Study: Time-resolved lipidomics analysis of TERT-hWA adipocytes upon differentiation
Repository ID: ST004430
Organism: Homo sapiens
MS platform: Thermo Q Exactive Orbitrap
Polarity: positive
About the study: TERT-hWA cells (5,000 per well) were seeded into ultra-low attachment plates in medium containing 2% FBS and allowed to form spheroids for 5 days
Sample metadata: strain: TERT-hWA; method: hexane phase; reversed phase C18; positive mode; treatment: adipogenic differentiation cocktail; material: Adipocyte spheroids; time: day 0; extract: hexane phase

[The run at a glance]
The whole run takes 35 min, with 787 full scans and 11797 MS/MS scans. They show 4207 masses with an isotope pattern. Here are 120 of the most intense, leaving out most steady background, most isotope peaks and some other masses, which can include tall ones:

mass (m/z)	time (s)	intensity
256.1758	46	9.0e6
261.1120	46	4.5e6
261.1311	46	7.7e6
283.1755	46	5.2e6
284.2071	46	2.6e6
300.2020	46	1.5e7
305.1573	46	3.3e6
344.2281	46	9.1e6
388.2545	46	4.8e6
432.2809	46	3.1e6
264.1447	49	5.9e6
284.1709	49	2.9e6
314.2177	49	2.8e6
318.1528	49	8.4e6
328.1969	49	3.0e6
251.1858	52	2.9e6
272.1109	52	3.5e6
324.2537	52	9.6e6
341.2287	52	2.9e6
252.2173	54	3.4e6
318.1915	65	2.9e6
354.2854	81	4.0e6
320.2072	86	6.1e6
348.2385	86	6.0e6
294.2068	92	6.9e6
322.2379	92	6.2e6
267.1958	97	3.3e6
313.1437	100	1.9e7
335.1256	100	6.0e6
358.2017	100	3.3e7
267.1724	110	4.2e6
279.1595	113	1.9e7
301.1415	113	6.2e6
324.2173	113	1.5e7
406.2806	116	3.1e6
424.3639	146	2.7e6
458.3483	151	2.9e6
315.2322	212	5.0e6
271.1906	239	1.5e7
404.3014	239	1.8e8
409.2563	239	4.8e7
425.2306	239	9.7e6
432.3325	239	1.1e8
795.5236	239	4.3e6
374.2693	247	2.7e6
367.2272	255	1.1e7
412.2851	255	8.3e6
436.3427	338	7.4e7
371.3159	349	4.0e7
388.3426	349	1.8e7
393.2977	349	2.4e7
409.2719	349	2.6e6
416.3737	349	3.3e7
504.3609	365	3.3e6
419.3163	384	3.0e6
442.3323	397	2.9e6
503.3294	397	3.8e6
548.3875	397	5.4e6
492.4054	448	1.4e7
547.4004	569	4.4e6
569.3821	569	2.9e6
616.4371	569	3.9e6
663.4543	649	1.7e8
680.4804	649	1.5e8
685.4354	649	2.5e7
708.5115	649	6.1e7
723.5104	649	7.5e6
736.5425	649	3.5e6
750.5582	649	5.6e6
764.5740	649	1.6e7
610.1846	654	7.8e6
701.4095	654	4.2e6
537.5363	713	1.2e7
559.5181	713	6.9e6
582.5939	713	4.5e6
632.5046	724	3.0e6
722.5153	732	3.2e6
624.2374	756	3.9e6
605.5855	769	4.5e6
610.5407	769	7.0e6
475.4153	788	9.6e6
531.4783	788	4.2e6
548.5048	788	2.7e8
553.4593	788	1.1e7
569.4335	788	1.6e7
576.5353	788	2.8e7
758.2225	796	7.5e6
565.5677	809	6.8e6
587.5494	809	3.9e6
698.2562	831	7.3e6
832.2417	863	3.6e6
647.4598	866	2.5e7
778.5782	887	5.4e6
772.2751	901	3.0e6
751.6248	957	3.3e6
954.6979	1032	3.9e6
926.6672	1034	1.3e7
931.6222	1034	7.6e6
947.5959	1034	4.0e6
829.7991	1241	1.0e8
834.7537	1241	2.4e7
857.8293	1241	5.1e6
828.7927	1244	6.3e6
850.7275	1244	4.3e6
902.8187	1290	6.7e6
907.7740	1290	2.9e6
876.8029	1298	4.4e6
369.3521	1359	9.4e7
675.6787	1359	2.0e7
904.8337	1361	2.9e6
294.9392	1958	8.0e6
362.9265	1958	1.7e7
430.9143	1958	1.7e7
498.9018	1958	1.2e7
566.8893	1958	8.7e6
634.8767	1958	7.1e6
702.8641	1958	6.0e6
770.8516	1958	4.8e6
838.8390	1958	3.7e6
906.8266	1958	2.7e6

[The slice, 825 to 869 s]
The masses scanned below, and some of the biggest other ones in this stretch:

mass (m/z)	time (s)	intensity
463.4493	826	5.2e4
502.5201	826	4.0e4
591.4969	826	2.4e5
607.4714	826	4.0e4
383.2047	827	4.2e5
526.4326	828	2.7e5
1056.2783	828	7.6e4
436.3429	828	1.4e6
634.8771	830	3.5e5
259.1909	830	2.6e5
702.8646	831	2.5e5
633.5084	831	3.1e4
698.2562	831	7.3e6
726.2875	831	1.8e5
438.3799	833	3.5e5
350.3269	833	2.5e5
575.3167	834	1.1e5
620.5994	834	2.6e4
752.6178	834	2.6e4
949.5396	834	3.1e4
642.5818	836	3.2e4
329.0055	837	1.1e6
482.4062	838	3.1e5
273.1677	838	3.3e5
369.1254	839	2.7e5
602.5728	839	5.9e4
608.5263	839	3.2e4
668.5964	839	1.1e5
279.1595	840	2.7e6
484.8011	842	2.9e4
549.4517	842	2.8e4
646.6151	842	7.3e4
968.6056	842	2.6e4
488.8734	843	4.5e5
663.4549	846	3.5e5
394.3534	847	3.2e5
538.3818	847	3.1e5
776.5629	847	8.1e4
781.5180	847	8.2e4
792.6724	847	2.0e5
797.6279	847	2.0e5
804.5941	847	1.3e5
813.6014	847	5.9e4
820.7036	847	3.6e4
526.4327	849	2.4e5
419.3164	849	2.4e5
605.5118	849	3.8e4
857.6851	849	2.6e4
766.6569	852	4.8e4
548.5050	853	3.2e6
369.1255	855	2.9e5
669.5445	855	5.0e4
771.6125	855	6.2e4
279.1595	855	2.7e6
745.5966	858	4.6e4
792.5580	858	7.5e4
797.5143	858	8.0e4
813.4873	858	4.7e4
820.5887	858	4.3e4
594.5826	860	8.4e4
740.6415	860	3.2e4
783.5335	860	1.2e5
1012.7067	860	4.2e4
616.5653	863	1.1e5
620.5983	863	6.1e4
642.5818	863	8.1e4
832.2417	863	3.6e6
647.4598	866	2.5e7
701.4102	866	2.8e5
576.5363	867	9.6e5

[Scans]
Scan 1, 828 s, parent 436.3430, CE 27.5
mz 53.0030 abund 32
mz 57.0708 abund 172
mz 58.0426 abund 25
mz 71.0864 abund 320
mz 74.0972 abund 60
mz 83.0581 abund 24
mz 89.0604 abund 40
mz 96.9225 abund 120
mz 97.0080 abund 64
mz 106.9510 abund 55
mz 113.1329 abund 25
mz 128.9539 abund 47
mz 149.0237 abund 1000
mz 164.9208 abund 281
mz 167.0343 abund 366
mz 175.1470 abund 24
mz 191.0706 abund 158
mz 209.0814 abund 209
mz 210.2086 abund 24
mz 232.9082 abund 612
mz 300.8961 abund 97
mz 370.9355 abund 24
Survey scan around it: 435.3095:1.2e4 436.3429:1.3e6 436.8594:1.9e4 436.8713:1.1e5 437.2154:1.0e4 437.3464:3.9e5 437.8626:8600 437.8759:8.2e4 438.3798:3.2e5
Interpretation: Tentatively Diisononyl phthalate, CC(C)CCCCCCOC(=O)c1ccccc1C(=O)OCCCCCCC(C)C or a related isomer (C26H42O4, [M+NH4]+). Class: Benzene and substituted derivatives.
Annotated peaks:
  m/z 209.0814 C11H13O4+
  m/z 191.0706 C11H11O3+
  m/z 167.0343 C8H7O4+
  m/z 149.0237 C8H5O3+
  m/z 71.0864 C5H11+
  m/z 57.0708 C4H9+
Structure candidates for C26H42O4 [M+NH4]+, most likely first:
  Diisononyl phthalate, CC(C)CCCCCCOC(=O)c1ccccc1C(=O)OCCCCCCC(C)C 0.27
  3-O-pentadecyl 1-O-propyl benzene-1,3-dicarboxylate, CCCCCCCCCCCCCCCOC(=O)c1cccc(C(=O)OCCC)c1 0.03
  Dinonyl phthalate, CCCCCCCCCOC(=O)c1ccccc1C(=O)OCCCCCCCCC 0.03
  Octyl decyl phthalate, CCCCCCCCCCOC(=O)c1ccccc1C(=O)OCCCCCCCC 0.03
  something else 0.64

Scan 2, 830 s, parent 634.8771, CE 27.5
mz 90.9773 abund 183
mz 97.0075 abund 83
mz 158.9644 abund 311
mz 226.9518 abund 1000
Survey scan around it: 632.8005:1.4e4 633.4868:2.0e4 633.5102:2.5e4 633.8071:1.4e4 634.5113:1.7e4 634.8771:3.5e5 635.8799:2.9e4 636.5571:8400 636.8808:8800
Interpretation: Reads as salt cluster ion.

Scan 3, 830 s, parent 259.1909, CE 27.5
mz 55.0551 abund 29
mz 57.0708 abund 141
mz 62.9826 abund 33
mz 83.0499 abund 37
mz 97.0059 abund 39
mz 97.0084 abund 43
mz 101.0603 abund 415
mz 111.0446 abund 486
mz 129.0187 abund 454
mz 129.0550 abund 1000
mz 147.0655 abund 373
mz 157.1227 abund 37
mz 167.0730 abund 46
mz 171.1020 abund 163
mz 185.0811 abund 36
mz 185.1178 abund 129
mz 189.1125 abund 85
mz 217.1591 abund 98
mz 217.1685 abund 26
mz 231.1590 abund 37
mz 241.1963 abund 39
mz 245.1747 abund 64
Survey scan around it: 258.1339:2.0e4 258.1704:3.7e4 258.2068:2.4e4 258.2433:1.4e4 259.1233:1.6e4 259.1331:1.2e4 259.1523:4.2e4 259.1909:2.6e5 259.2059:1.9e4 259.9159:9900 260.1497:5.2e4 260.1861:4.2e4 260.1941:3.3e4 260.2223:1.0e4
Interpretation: C14H27O4+; most likely C14H26O4 as [M+H]+. No structure assigned. Class: Fatty Acyls.
Annotated peaks:
  m/z 245.1747 C13H25O4+
  m/z 189.1125 C9H17O4+
  m/z 185.1178 C10H17O3+
  m/z 171.1020 C9H15O3+
  m/z 147.0655 C6H11O4+
  m/z 129.0550 C6H9O3+
  m/z 111.0446 C6H7O2+
  m/z 101.0603 C5H9O2+
  m/z 57.0708 C4H9+

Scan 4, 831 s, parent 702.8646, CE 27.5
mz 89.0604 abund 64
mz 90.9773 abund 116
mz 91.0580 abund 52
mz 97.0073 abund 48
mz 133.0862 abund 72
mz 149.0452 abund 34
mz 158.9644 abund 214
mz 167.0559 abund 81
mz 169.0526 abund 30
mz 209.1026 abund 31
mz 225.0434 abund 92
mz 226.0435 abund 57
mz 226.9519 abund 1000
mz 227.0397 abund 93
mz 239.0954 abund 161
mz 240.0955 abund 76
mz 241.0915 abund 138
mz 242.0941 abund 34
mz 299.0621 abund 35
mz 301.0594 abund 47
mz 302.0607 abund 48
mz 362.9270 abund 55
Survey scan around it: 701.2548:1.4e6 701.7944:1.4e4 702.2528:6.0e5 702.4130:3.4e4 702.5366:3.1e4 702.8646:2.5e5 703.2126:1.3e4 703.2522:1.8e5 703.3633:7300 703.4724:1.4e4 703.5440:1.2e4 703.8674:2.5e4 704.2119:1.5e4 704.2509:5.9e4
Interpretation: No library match. No formula scored well. Low-mass fragments fit 133.0862 C6H13O3+, 89.0604 C4H9O2+. The spectrum may be mixed.

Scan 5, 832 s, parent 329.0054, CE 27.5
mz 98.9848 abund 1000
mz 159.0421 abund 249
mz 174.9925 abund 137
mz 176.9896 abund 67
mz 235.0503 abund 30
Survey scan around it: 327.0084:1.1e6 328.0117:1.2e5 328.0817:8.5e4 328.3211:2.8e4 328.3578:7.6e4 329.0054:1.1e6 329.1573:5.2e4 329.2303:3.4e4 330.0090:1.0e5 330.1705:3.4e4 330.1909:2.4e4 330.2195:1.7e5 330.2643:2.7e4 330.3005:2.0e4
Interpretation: Best ion formula, uncertain: C9H19Cl3O4P+. The selected precursor is its M+2 isotope peak.

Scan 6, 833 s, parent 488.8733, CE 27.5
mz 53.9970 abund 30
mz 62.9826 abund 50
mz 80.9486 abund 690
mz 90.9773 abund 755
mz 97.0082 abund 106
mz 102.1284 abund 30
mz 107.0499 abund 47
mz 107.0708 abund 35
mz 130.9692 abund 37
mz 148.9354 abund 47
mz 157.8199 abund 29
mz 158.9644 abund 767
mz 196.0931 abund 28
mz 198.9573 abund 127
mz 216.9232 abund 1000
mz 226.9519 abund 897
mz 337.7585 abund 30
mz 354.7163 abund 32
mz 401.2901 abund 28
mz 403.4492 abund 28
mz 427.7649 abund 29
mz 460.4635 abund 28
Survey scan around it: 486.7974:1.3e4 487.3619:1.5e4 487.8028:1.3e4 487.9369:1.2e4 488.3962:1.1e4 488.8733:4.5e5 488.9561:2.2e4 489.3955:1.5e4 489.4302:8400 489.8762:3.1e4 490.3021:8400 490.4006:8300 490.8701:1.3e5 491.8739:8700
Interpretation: Reads as inorganic or metal-containing ion.

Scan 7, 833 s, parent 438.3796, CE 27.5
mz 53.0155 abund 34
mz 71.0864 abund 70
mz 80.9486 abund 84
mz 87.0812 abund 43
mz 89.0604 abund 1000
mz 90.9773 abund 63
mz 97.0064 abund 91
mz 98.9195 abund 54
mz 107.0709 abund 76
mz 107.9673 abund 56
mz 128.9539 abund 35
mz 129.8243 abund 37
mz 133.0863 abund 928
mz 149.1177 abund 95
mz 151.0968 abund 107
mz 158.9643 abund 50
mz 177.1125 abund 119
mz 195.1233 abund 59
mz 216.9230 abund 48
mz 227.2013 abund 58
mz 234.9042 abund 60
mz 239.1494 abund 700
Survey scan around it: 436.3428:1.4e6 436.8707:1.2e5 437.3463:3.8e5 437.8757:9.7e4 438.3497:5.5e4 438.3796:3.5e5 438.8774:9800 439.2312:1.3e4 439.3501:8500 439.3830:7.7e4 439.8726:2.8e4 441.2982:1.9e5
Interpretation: C23H52NO6+; most likely C23H48O6 as [M+NH4]+. No structure assigned. Class: Organooxygen compounds.
Annotated peaks:
  m/z 239.1494 C10H23O6+
  m/z 227.2013 C14H27O2+
  m/z 195.1233 C8H19O5+
  m/z 151.0968 C6H15O4+
  m/z 149.1177 C7H17O3+
  m/z 107.0709 C4H11O3+
  m/z 87.0812 C5H11O+
  m/z 71.0864 C5H11+
Structure candidates for C23H48O6 [M+NH4]+, most likely first:
  2-[2-[2-[2-(2-tridecoxyethoxy)ethoxy]ethoxy]ethoxy]ethanol, CCCCCCCCCCCCCOCCOCCOCCOCCOCCO 0.13
  CCCCCCCCCCCC(C)OCCOCCOCCOCCOCCO (in silico) 0.08
  CCCCCCCC(CCCCC)OCCOCCOCCOCCOCCO 0.03
  something else 0.76

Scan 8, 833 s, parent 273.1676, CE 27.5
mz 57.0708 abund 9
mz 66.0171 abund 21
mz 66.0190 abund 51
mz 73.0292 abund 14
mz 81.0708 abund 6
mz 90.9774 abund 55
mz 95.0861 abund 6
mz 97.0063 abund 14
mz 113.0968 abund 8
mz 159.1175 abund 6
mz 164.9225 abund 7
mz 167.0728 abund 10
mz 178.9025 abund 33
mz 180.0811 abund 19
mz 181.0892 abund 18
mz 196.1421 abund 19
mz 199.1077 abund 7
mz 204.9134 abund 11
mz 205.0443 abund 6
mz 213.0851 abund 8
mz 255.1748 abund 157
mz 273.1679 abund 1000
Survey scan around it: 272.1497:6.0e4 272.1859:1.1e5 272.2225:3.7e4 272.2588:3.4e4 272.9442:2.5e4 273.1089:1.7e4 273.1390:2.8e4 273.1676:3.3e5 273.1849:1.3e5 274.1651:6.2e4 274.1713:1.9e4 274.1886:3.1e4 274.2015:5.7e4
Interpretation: Composition C12H26NaO5+; not identified further. Another ion of the same compound would help confirm this.

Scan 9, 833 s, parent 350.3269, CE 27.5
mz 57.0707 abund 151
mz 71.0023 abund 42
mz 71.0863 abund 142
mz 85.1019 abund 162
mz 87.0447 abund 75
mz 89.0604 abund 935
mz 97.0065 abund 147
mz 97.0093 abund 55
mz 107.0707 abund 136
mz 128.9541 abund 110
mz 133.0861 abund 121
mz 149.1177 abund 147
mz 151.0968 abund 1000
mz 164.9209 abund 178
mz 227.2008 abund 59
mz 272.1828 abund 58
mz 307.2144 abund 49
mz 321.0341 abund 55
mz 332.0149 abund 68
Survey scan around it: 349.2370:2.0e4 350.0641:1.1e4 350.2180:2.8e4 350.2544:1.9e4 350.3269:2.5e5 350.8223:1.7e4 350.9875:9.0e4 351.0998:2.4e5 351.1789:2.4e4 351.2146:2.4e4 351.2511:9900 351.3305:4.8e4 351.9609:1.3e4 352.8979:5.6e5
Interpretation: Tentatively 2-[2-(2-tridecoxyethoxy)ethoxy]ethanol, CCCCCCCCCCCCCOCCOCCOCCO or a related isomer (C19H40O4, [M+NH4]+). Class: Organooxygen compounds.
Annotated peaks:
  m/z 151.0968 C6H15O4+
  m/z 149.1177 C7H17O3+
  m/z 107.0707 C4H11O3+
  m/z 87.0447 C4H7O2+
  m/z 85.1019 C6H13+
  m/z 71.0863 C5H11+
  m/z 57.0707 C4H9+

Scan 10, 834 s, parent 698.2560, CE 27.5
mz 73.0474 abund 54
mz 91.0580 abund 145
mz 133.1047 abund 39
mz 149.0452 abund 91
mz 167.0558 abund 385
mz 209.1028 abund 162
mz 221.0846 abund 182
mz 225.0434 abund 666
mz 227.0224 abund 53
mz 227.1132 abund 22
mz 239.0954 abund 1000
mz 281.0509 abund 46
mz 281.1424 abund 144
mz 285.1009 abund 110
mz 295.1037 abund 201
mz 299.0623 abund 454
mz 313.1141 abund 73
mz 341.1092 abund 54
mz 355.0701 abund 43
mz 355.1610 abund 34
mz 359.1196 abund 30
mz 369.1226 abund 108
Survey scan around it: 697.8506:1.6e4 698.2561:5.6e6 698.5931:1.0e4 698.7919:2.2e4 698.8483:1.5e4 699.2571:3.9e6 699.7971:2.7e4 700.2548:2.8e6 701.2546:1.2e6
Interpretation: Reads as siloxane background ion.

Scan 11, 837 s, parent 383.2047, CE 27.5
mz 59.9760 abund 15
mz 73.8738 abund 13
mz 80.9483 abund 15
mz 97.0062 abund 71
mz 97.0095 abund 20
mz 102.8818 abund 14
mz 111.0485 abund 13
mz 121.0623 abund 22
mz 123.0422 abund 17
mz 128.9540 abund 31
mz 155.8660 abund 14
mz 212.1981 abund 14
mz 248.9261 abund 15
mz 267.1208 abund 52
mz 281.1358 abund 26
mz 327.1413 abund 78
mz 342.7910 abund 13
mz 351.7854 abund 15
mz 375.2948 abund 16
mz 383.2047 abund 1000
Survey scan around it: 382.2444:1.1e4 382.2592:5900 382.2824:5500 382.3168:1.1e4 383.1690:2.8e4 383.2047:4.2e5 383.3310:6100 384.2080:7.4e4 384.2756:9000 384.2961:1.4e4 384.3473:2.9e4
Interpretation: Composition C18H32NaO7+; not identified further. A better scan would help confirm this.

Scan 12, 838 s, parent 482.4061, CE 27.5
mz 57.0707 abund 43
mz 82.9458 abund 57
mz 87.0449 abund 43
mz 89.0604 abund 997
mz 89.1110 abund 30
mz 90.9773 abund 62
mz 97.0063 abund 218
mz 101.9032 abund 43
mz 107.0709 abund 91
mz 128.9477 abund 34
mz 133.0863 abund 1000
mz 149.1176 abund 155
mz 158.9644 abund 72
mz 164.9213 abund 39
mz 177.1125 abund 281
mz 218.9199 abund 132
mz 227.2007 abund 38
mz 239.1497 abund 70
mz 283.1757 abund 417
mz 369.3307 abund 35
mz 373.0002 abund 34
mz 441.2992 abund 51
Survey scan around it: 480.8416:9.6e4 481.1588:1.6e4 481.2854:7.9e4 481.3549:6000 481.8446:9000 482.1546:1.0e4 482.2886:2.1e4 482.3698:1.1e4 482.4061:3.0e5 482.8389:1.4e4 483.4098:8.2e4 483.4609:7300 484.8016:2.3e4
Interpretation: C25H56NO7+; most likely C25H52O7 as [M+NH4]+. No structure assigned. Class: Organooxygen compounds.
Annotated peaks:
  m/z 283.1757 C12H27O7+
  m/z 239.1497 C10H23O6+
  m/z 149.1176 C7H17O3+
  m/z 107.0709 C4H11O3+
  m/z 87.0449 C4H7O2+
  m/z 57.0707 C4H9+
Structure candidates for C25H52O7 [M+NH4]+, most likely first:
  CCCCCCCCCCCCCOCCOCCOCCOCCOCCOCCO 0.27
  CCCCCCCCCCCC(C)OCCOCCOCCOCCOCCOCCO (in silico) 0.08
  something else 0.65

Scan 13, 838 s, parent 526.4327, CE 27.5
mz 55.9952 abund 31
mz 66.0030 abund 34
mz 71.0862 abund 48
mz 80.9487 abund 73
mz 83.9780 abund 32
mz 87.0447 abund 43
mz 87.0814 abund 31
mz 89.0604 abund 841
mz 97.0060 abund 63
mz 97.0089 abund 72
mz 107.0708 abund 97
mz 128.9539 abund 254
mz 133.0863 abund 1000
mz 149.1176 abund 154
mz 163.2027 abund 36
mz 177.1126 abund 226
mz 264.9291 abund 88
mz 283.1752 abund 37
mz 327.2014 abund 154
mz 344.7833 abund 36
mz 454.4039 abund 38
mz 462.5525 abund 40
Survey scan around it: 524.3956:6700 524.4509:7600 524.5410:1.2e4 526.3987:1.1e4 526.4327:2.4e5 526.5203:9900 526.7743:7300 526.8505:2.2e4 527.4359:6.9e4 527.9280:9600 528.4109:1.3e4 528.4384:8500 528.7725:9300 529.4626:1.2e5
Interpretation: C27H60NO8+; most likely C27H56O8 as [M+NH4]+. No structure assigned. Class: Organooxygen compounds.
Annotated peaks:
  m/z 327.2014 C14H31O8+
  m/z 149.1176 C7H17O3+
  m/z 107.0708 C4H11O3+
  m/z 87.0447 C4H7O2+
  m/z 71.0862 C5H11+
Structure candidates for C27H56O8 [M+NH4]+, most likely first:
  CCCCCCCCCCCCCOCCOCCOCCOCCOCCOCCOCCO 0.27
  CC(C)CCCCCCCCCCOCCOCCOCCOCCOCCOCCOCCO 0.07
  CCCCCCCCCCCC(C)OCCOCCOCCOCCOCCOCCOCCO (in silico) 0.04
  something else 0.62

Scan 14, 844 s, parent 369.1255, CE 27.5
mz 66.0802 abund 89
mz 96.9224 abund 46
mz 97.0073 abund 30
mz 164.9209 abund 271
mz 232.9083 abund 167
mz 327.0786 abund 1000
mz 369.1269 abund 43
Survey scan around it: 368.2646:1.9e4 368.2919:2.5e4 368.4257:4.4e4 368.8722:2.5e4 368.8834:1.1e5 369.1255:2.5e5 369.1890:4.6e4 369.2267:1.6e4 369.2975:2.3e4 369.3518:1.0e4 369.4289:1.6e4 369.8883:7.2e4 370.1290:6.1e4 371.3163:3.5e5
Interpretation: C21H22O4P+; most likely C21H21O4P as [M+H]+. No structure assigned. Class: Organic phosphoric acids and derivatives.
Annotated peaks:
  m/z 369.1269 precursor
  m/z 327.0786 C18H16O4P+
Structure candidates for C21H21O4P [M+H]+, most likely first:
  2-Isopropylphenyl diphenyl phosphate, CC(C)c1ccccc1OP(=O)(Oc1ccccc1)Oc1ccccc1 0.24
  diphenyl (4-propan-2-ylphenyl) phosphate, CC(C)c1ccc(OP(=O)(Oc2ccccc2)Oc2ccccc2)cc1 0.07
  something else 0.69

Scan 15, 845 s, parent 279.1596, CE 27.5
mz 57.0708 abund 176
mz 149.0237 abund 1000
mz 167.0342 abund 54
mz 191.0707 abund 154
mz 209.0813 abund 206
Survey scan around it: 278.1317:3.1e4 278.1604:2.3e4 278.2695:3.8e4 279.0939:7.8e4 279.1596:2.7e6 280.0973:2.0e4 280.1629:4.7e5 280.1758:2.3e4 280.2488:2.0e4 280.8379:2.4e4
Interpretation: C16H23O4+; most likely C16H22O4 as [M+H]+. No structure assigned. Class: Benzene and substituted derivatives.
Annotated peaks:
  m/z 209.0813 C11H13O4+
  m/z 191.0707 C11H11O3+
  m/z 167.0342 C8H7O4+
  m/z 149.0237 C8H5O3+
  m/z 57.0708 C4H9+
Structure candidates for C16H22O4 [M+H]+, most likely first:
  2-O-pentan-2-yl 1-O-propyl benzene-1,2-dicarboxylate, CCCOC(=O)c1ccccc1C(=O)OC(C)CCC 0.06
  Dibutyl phthalate, CCCCOC(=O)c1ccccc1C(=O)OCCCC 0.04
  Diisobutyl phthalate, CC(C)COC(=O)c1ccccc1C(=O)OCC(C)C 0.03
  something else 0.87

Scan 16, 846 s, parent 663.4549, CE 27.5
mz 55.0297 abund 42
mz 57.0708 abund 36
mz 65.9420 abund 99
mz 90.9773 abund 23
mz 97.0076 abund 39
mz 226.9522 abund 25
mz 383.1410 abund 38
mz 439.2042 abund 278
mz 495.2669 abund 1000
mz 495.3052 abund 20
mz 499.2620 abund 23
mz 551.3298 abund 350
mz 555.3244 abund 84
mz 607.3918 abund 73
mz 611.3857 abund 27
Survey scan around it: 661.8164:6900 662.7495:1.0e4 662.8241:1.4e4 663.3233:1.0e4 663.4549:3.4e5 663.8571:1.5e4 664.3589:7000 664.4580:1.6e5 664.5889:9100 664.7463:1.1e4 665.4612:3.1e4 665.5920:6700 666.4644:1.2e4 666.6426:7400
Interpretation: Level 2: Tris(2,4-di-tert-butylphenyl)phosphate | C42H63O4P | [M+H]+ | CC(C)(C)c1ccc(OP(=O)(Oc2ccc(C(C)(C)C)cc2C(C)(C)C)Oc2ccc(C(C)(C)C)cc2C(C)(C)C)c(C(C)(C)C)c1. Class: Organic phosphoric acids and derivatives.
Annotated peaks:
  m/z 607.3918 C38H56O4P+
  m/z 551.3298 C34H48O4P+
  m/z 495.2669 C30H40O4P+
  m/z 439.2042 C26H32O4P+
  m/z 383.1410 C22H24O4P+

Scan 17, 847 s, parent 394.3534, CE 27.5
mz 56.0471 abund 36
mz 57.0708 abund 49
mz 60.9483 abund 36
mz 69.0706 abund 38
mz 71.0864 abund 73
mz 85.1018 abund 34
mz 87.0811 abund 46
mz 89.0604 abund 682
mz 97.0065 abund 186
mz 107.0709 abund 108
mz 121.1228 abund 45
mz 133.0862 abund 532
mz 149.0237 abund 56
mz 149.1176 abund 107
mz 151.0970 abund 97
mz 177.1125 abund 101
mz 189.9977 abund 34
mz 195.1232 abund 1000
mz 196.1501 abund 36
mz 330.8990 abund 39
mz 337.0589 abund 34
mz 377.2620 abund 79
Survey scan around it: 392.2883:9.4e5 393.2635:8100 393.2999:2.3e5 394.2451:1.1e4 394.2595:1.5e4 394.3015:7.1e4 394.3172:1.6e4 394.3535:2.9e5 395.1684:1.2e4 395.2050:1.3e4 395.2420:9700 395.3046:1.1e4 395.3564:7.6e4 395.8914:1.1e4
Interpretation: C21H48NO5+; most likely C21H44O5 as [M+NH4]+. No structure assigned. Class: Organooxygen compounds.
Annotated peaks:
  m/z 195.1232 C8H19O5+
  m/z 151.0970 C6H15O4+
  m/z 149.1176 C7H17O3+
  m/z 107.0709 C4H11O3+
  m/z 87.0811 C5H11O+
  m/z 71.0864 C5H11+
  m/z 57.0708 C4H9+
Structure candidates for C21H44O5 [M+NH4]+, most likely first:
  2-[2-[2-(2-tridecoxyethoxy)ethoxy]ethoxy]ethanol, CCCCCCCCCCCCCOCCOCCOCCOCCO 0.13
  2-[2-[2-(2-tridecan-7-yloxyethoxy)ethoxy]ethoxy]ethanol, CCCCCCC(CCCCCC)OCCOCCOCCOCCO 0.06
  CCCCCCCCCCCC(C)OCCOCCOCCOCCO (in silico) 0.04
  something else 0.77

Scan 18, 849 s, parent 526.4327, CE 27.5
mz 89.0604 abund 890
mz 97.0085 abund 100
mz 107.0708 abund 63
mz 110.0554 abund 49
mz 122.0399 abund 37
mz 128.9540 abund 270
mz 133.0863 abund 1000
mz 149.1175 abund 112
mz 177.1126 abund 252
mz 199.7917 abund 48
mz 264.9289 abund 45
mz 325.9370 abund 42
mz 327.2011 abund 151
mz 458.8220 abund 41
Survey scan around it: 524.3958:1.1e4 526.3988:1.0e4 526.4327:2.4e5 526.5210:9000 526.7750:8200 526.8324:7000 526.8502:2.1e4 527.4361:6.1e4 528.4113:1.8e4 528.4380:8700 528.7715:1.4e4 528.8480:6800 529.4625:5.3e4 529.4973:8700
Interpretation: C27H60NO8+; most likely C27H56O8 as [M+NH4]+. No structure assigned. Class: Organooxygen compounds.
Annotated peaks:
  m/z 149.1175 C7H17O3+
  m/z 107.0708 C4H11O3+
Structure candidates for C27H56O8 [M+NH4]+, most likely first:
  CCCCCCCCCCCCCOCCOCCOCCOCCOCCOCCOCCO 0.27
  CC(C)CCCCCCCCCCOCCOCCOCCOCCOCCOCCOCCO 0.07
  CCCCCCCCCCCC(C)OCCOCCOCCOCCOCCOCCOCCO (in silico) 0.04
  something else 0.62

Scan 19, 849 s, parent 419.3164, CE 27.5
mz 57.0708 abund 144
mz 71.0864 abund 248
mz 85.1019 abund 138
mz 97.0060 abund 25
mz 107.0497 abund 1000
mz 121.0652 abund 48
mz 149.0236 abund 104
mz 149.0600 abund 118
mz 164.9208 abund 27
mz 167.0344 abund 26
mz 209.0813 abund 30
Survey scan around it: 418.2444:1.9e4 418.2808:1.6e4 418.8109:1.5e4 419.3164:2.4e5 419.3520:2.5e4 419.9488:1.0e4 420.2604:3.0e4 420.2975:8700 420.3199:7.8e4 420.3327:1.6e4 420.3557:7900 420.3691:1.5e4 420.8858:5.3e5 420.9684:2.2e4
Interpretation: C26H43O4+; most likely C26H42O4 as [M+H]+. No structure assigned.
Annotated peaks:
  m/z 149.0600 C9H9O2+
  m/z 149.0236 C8H5O3+
  m/z 121.0652 C8H9O+
  m/z 107.0497 C7H7O+
  m/z 85.1019 C6H13+
  m/z 71.0864 C5H11+
  m/z 57.0708 C4H9+

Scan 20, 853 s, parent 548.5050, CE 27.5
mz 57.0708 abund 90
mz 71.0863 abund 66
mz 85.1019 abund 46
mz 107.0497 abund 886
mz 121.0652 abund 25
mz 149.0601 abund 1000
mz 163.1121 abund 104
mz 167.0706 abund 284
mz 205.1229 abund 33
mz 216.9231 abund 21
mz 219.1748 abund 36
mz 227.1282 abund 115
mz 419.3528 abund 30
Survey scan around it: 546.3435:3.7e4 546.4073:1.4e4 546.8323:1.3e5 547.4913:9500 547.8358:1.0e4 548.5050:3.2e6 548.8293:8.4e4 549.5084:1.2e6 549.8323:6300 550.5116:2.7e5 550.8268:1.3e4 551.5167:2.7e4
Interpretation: Composition C35H66NO3+; not identified further. Class: Fatty Acyls.
Annotated peaks:
  m/z 167.0706 C9H11O3+
  m/z 163.1121 C11H15O+
  m/z 149.0601 C9H9O2+
  m/z 107.0497 C7H7O+
  m/z 85.1019 C6H13+
  m/z 71.0863 C5H11+
  m/z 57.0708 C4H9+

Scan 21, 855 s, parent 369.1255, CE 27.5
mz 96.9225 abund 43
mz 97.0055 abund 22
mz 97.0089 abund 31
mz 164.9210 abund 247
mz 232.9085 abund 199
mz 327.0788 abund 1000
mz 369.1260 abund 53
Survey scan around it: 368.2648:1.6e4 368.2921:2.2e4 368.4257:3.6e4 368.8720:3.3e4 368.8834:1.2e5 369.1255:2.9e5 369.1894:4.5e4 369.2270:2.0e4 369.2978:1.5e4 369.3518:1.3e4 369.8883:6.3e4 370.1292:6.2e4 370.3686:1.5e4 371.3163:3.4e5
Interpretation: C21H22O4P+; most likely C21H21O4P as [M+H]+. No structure assigned. Class: Organic phosphoric acids and derivatives.
Annotated peaks:
  m/z 369.1260 precursor
  m/z 327.0788 C18H16O4P+
Structure candidates for C21H21O4P [M+H]+, most likely first:
  2-Isopropylphenyl diphenyl phosphate, CC(C)c1ccccc1OP(=O)(Oc1ccccc1)Oc1ccccc1 0.24
  diphenyl (4-propan-2-ylphenyl) phosphate, CC(C)c1ccc(OP(=O)(Oc2ccccc2)Oc2ccccc2)cc1 0.07
  something else 0.69

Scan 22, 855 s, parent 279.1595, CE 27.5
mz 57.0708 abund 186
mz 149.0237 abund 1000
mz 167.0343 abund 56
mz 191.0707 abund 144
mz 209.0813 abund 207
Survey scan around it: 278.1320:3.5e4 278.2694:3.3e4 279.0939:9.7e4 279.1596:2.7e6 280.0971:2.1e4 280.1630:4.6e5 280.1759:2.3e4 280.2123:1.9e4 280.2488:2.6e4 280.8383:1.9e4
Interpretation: C16H23O4+; most likely C16H22O4 as [M+H]+. No structure assigned. Class: Benzene and substituted derivatives.
Annotated peaks:
  m/z 209.0813 C11H13O4+
  m/z 191.0707 C11H11O3+
  m/z 167.0343 C8H7O4+
  m/z 149.0237 C8H5O3+
  m/z 57.0708 C4H9+
Structure candidates for C16H22O4 [M+H]+, most likely first:
  2-O-pentan-2-yl 1-O-propyl benzene-1,2-dicarboxylate, CCCOC(=O)c1ccccc1C(=O)OC(C)CCC 0.06
  Dibutyl phthalate, CCCCOC(=O)c1ccccc1C(=O)OCCCC 0.04
  Diisobutyl phthalate, CC(C)COC(=O)c1ccccc1C(=O)OCC(C)C 0.03
  something else 0.87

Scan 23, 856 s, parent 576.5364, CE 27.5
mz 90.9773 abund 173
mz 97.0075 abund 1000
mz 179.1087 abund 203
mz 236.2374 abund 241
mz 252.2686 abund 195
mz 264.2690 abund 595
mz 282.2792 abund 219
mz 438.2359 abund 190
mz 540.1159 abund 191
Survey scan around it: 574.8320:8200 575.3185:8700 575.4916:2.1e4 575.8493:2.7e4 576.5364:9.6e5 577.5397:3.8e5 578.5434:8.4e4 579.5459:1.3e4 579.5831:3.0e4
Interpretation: [M+H]+ of Cer 37:3;O2, C37H69NO3 (rule-based lipid annotation).
Annotated peaks:
  m/z 282.2792 C18H36NO+
  m/z 264.2690 C18H34N+
  m/z 252.2686 C17H34N+
  m/z 236.2374 C16H30N+

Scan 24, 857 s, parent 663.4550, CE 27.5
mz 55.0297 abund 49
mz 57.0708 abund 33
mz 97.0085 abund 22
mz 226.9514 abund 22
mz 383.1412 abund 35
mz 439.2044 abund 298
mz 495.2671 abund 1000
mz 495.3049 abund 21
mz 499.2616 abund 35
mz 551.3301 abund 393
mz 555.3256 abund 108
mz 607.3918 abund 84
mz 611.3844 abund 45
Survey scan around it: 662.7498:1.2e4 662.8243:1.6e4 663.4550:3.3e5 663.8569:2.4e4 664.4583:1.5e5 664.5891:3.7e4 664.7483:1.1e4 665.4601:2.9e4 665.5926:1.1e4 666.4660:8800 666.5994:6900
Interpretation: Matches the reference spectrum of Tris(2,4-di-tert-butylphenyl)phosphate. Formula C42H63O4P, ion [M+H]+, structure C(C)(C)(C)c1ccc(OP(=O)(Oc2ccc(C(C)(C)C)cc2C(C)(C)C)Oc2ccc(C(C)(C)C)cc2C(C)(C)C)c(C(C)(C)C)c1. Compound class: Organic acids and derivatives / Organic phosphoric acids and derivatives.
Annotated peaks:
  m/z 607.3918 C38H56O4P+
  m/z 551.3301 C34H48O4P+
  m/z 495.2671 C30H40O4P+
  m/z 439.2044 C26H32O4P+
  m/z 383.1412 C22H24O4P+

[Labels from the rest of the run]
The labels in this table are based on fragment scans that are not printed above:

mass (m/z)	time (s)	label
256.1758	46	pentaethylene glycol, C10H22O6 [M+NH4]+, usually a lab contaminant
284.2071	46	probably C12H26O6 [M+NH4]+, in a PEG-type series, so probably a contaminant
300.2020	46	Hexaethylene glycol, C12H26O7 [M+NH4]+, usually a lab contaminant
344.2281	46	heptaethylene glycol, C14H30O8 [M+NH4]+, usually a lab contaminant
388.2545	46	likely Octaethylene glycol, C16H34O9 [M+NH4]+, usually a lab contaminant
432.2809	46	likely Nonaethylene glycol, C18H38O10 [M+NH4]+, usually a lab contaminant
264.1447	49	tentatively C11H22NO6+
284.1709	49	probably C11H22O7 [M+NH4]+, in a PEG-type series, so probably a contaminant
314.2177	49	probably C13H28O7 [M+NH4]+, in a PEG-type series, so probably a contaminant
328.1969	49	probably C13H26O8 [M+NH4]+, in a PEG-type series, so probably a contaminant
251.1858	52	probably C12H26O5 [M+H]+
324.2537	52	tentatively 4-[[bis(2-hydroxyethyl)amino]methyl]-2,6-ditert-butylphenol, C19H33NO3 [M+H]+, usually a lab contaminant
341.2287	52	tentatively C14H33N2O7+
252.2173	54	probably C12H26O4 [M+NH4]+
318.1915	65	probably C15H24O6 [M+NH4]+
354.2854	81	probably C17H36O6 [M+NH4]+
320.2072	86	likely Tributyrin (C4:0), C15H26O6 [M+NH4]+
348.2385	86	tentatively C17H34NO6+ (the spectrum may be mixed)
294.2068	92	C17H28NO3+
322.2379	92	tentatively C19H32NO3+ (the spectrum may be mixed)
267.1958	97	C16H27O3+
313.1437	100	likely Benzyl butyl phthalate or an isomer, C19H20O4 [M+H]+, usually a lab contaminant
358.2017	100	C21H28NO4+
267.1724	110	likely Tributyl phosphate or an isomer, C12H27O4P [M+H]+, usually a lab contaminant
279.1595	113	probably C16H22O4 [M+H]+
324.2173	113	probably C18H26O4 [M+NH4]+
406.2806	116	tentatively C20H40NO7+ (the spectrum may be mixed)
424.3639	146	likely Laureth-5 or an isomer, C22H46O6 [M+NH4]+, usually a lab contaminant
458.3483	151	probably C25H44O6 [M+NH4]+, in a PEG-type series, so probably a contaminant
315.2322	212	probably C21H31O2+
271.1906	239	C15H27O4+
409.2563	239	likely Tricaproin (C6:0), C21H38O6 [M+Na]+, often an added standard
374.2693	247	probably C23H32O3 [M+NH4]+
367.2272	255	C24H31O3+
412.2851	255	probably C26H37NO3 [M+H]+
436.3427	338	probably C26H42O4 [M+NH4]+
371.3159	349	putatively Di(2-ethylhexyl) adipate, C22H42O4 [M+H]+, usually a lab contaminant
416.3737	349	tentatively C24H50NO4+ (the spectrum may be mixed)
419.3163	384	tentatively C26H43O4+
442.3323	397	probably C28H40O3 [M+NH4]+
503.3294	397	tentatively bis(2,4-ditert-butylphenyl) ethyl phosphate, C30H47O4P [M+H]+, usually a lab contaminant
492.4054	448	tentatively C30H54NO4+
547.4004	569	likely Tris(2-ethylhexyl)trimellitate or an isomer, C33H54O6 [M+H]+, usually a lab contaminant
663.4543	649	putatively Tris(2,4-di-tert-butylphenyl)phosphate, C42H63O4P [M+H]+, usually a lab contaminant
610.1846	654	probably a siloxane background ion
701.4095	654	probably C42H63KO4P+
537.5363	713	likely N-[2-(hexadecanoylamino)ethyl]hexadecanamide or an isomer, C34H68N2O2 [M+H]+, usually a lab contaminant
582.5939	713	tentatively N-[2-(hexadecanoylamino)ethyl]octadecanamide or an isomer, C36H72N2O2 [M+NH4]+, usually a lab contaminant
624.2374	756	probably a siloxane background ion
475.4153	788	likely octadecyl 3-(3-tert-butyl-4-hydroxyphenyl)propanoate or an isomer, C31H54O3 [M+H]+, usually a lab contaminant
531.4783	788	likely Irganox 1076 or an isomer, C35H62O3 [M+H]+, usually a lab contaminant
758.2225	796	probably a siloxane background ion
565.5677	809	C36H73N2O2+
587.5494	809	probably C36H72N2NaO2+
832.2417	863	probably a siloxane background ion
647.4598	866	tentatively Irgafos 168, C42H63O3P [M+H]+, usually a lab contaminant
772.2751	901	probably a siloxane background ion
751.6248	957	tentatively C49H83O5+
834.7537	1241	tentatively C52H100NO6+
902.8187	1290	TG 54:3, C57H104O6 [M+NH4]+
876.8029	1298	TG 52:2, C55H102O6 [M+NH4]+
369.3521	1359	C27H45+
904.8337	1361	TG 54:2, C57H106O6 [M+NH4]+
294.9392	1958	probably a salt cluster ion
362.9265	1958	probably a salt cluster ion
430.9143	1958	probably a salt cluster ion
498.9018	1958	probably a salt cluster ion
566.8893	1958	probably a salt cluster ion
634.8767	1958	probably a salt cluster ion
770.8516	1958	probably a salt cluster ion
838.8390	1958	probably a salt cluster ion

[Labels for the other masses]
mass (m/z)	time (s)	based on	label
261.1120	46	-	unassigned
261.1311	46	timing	probably [M+Na]+ of the molecule that gives 256.1758 (pentaethylene glycol), usually a lab contaminant
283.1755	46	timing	probably [M+H]+ of the molecule that gives 300.2020 (Hexaethylene glycol), usually a lab contaminant
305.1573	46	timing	probably [M+Na]+ of the molecule that gives 300.2020 (Hexaethylene glycol), usually a lab contaminant
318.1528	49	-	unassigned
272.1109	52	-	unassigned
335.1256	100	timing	probably [M+Na]+ of the molecule that gives 313.1437 (likely Benzyl butyl phthalate or an isomer), usually a lab contaminant
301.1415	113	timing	probably [M+Na]+ of the molecule that gives 279.1595 (C16H22O4)
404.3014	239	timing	probably [M+NH4]+ of the molecule that gives 409.2563 (likely Tricaproin (C6:0)), often an added standard
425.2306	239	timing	probably [M+K]+ of the molecule that gives 409.2563 (likely Tricaproin (C6:0)), often an added standard
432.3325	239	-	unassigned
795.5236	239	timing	probably [2M+Na]+ of the molecule that gives 409.2563 (likely Tricaproin (C6:0)), often an added standard
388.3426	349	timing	probably [M+NH4]+ of the molecule that gives 371.3159 (putatively Di(2-ethylhexyl) adipate), usually a lab contaminant
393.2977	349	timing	probably [M+Na]+ of the molecule that gives 371.3159 (putatively Di(2-ethylhexyl) adipate), usually a lab contaminant
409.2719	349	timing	probably [M+K]+ of the molecule that gives 371.3159 (putatively Di(2-ethylhexyl) adipate), usually a lab contaminant
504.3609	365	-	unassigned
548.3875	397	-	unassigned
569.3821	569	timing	probably [M+Na]+ of the molecule that gives 547.4004 (likely Tris(2-ethylhexyl)trimellitate or an isomer), usually a lab contaminant
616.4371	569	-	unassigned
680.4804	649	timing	probably [M+NH4]+ of the molecule that gives 663.4543 (putatively Tris(2,4-di-tert-butylphenyl)phosphate), usually a lab contaminant
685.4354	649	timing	probably [M+Na]+ of the molecule that gives 663.4543 (putatively Tris(2,4-di-tert-butylphenyl)phosphate), usually a lab contaminant
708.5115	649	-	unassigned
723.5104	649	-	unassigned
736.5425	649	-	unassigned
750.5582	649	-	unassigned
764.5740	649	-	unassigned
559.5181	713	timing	probably [M+Na]+ of the molecule that gives 537.5363 (likely N-[2-(hexadecanoylamino)ethyl]hexadecanamide or an isomer), usually a lab contaminant
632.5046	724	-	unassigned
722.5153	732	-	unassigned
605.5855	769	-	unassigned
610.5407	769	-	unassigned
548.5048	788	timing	probably [M+NH4]+ of the molecule that gives 531.4783 (likely Irganox 1076 or an isomer), usually a lab contaminant
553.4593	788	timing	probably [M+Na]+ of the molecule that gives 531.4783 (likely Irganox 1076 or an isomer), usually a lab contaminant
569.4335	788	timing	probably [M+K]+ of the molecule that gives 531.4783 (likely Irganox 1076 or an isomer), usually a lab contaminant
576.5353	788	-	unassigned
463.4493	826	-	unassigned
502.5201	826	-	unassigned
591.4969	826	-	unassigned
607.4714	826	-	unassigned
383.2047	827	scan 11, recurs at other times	probably C18H32NaO7+ (perhaps background, or a peak's tail)
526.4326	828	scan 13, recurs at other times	probably C27H56O8 [M+NH4]+ (perhaps background, or a peak's tail)
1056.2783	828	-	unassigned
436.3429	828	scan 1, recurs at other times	tentatively Diisononyl phthalate or an isomer, C26H42O4 [M+NH4]+, usually a lab contaminant (perhaps background, or a peak's tail)
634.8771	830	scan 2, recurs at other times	probably a salt cluster ion (perhaps background, or a peak's tail)
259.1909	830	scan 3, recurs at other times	probably C14H26O4 [M+H]+ (perhaps background, or a peak's tail)
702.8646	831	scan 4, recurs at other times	unassigned (perhaps background, or a peak's tail)
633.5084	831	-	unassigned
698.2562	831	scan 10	probably a siloxane background ion
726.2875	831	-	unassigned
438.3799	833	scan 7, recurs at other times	probably C23H48O6 [M+NH4]+ (perhaps background, or a peak's tail)
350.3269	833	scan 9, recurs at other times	tentatively 2-[2-(2-tridecoxyethoxy)ethoxy]ethanol or an isomer, C19H40O4 [M+NH4]+, usually a lab contaminant (perhaps background, or a peak's tail)
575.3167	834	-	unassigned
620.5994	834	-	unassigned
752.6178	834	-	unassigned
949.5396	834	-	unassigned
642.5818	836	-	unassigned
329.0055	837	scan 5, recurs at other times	perhaps an isotope peak of C9H19Cl3O4P+ (perhaps background, or a peak's tail)
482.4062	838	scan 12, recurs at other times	probably C25H52O7 [M+NH4]+ (perhaps background, or a peak's tail)
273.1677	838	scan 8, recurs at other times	probably C12H26NaO5+ (perhaps background, or a peak's tail)
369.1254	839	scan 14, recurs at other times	probably C21H21O4P [M+H]+ (perhaps background, or a peak's tail)
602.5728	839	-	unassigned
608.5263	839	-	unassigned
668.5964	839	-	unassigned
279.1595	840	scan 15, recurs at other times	probably C16H22O4 [M+H]+ (perhaps background, or a peak's tail)
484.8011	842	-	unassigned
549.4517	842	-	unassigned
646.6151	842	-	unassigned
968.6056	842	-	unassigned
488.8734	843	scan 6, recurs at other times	probably an inorganic or metal-containing ion (perhaps background, or a peak's tail)
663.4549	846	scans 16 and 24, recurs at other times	putatively Tris(2,4-di-tert-butylphenyl)phosphate, C42H63O4P [M+H]+, usually a lab contaminant (perhaps background, or a peak's tail)
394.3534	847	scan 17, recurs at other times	probably C21H44O5 [M+NH4]+ (perhaps background, or a peak's tail)
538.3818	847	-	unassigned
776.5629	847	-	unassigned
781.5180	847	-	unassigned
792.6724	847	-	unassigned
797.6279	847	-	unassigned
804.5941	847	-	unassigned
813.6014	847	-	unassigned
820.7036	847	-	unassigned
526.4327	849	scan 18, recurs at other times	probably C27H56O8 [M+NH4]+ (perhaps background, or a peak's tail)
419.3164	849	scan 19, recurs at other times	probably C26H42O4 [M+H]+ (perhaps background, or a peak's tail)
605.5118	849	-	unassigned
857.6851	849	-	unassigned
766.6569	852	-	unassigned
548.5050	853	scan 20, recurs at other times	C35H66NO3+ (perhaps background, or a peak's tail)
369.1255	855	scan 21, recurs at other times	probably C21H21O4P [M+H]+ (perhaps background, or a peak's tail)
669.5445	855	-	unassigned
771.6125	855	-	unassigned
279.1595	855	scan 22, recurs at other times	probably C16H22O4 [M+H]+ (perhaps background, or a peak's tail)
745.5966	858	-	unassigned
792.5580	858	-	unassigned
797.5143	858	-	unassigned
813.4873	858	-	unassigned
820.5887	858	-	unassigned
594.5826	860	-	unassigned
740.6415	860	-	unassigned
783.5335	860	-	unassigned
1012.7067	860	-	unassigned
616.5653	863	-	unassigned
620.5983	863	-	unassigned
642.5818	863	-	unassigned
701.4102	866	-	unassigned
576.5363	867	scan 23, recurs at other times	Cer 37:3;O2, C37H69NO3 [M+H]+ (perhaps background, or a peak's tail)
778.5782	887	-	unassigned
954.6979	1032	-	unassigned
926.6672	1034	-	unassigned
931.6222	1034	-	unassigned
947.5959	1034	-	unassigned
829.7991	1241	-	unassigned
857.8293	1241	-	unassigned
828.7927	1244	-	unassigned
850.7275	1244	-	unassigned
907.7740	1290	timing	probably [M+Na]+ of the molecule that gives 902.8187 (TG 54:3)
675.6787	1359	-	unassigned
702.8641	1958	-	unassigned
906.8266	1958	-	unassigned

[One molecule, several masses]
- At 46 s, 3 masses probably come from one molecule, Hexaethylene glycol (C12H26O7), usually a lab contaminant: 300.2020 [M+NH4]+, 283.1755 [M+H]+ and 305.1573 [M+Na]+.
- At 46 s, 2 masses probably come from one molecule, pentaethylene glycol (C10H22O6), usually a lab contaminant: 256.1758 [M+NH4]+ and 261.1311 [M+Na]+.
- At 100 s, 2 masses probably come from one molecule, likely Benzyl butyl phthalate or an isomer (C19H20O4), usually a lab contaminant: 313.1437 [M+H]+ and 335.1256 [M+Na]+.
- At 113 s, 2 masses probably come from one molecule, C16H22O4: 279.1595 [M+H]+ and 301.1415 [M+Na]+.
- At 239 s, 4 masses probably come from one molecule, likely Tricaproin (C6:0) (C21H38O6), often an added standard: 409.2563 [M+Na]+, 404.3014 [M+NH4]+, 425.2306 [M+K]+ and 795.5236 [2M+Na]+.
- At 349 s, 4 masses probably come from one molecule, putatively Di(2-ethylhexyl) adipate (C22H42O4), usually a lab contaminant: 371.3159 [M+H]+, 393.2977 [M+Na]+, 388.3426 [M+NH4]+ and 409.2719 [M+K]+.
- At 569 s, 2 masses probably come from one molecule, likely Tris(2-ethylhexyl)trimellitate or an isomer (C33H54O6), usually a lab contaminant: 547.4004 [M+H]+ and 569.3821 [M+Na]+.
- At 649 s, 3 masses probably come from one molecule, putatively Tris(2,4-di-tert-butylphenyl)phosphate (C42H63O4P), usually a lab contaminant: 663.4543 [M+H]+, 685.4354 [M+Na]+ and 680.4804 [M+NH4]+.
- At 713 s, 2 masses probably come from one molecule, likely N-[2-(hexadecanoylamino)ethyl]hexadecanamide or an isomer (C34H68N2O2), usually a lab contaminant: 537.5363 [M+H]+ and 559.5181 [M+Na]+.
- At 788 s, 4 masses probably come from one molecule, likely Irganox 1076 or an isomer (C35H62O3), usually a lab contaminant: 531.4783 [M+H]+, 553.4593 [M+Na]+, 548.5048 [M+NH4]+ and 569.4335 [M+K]+.
- At 1290 s, 2 masses probably come from one molecule, TG 54:3 (C57H104O6): 902.8187 [M+NH4]+ and 907.7740 [M+Na]+.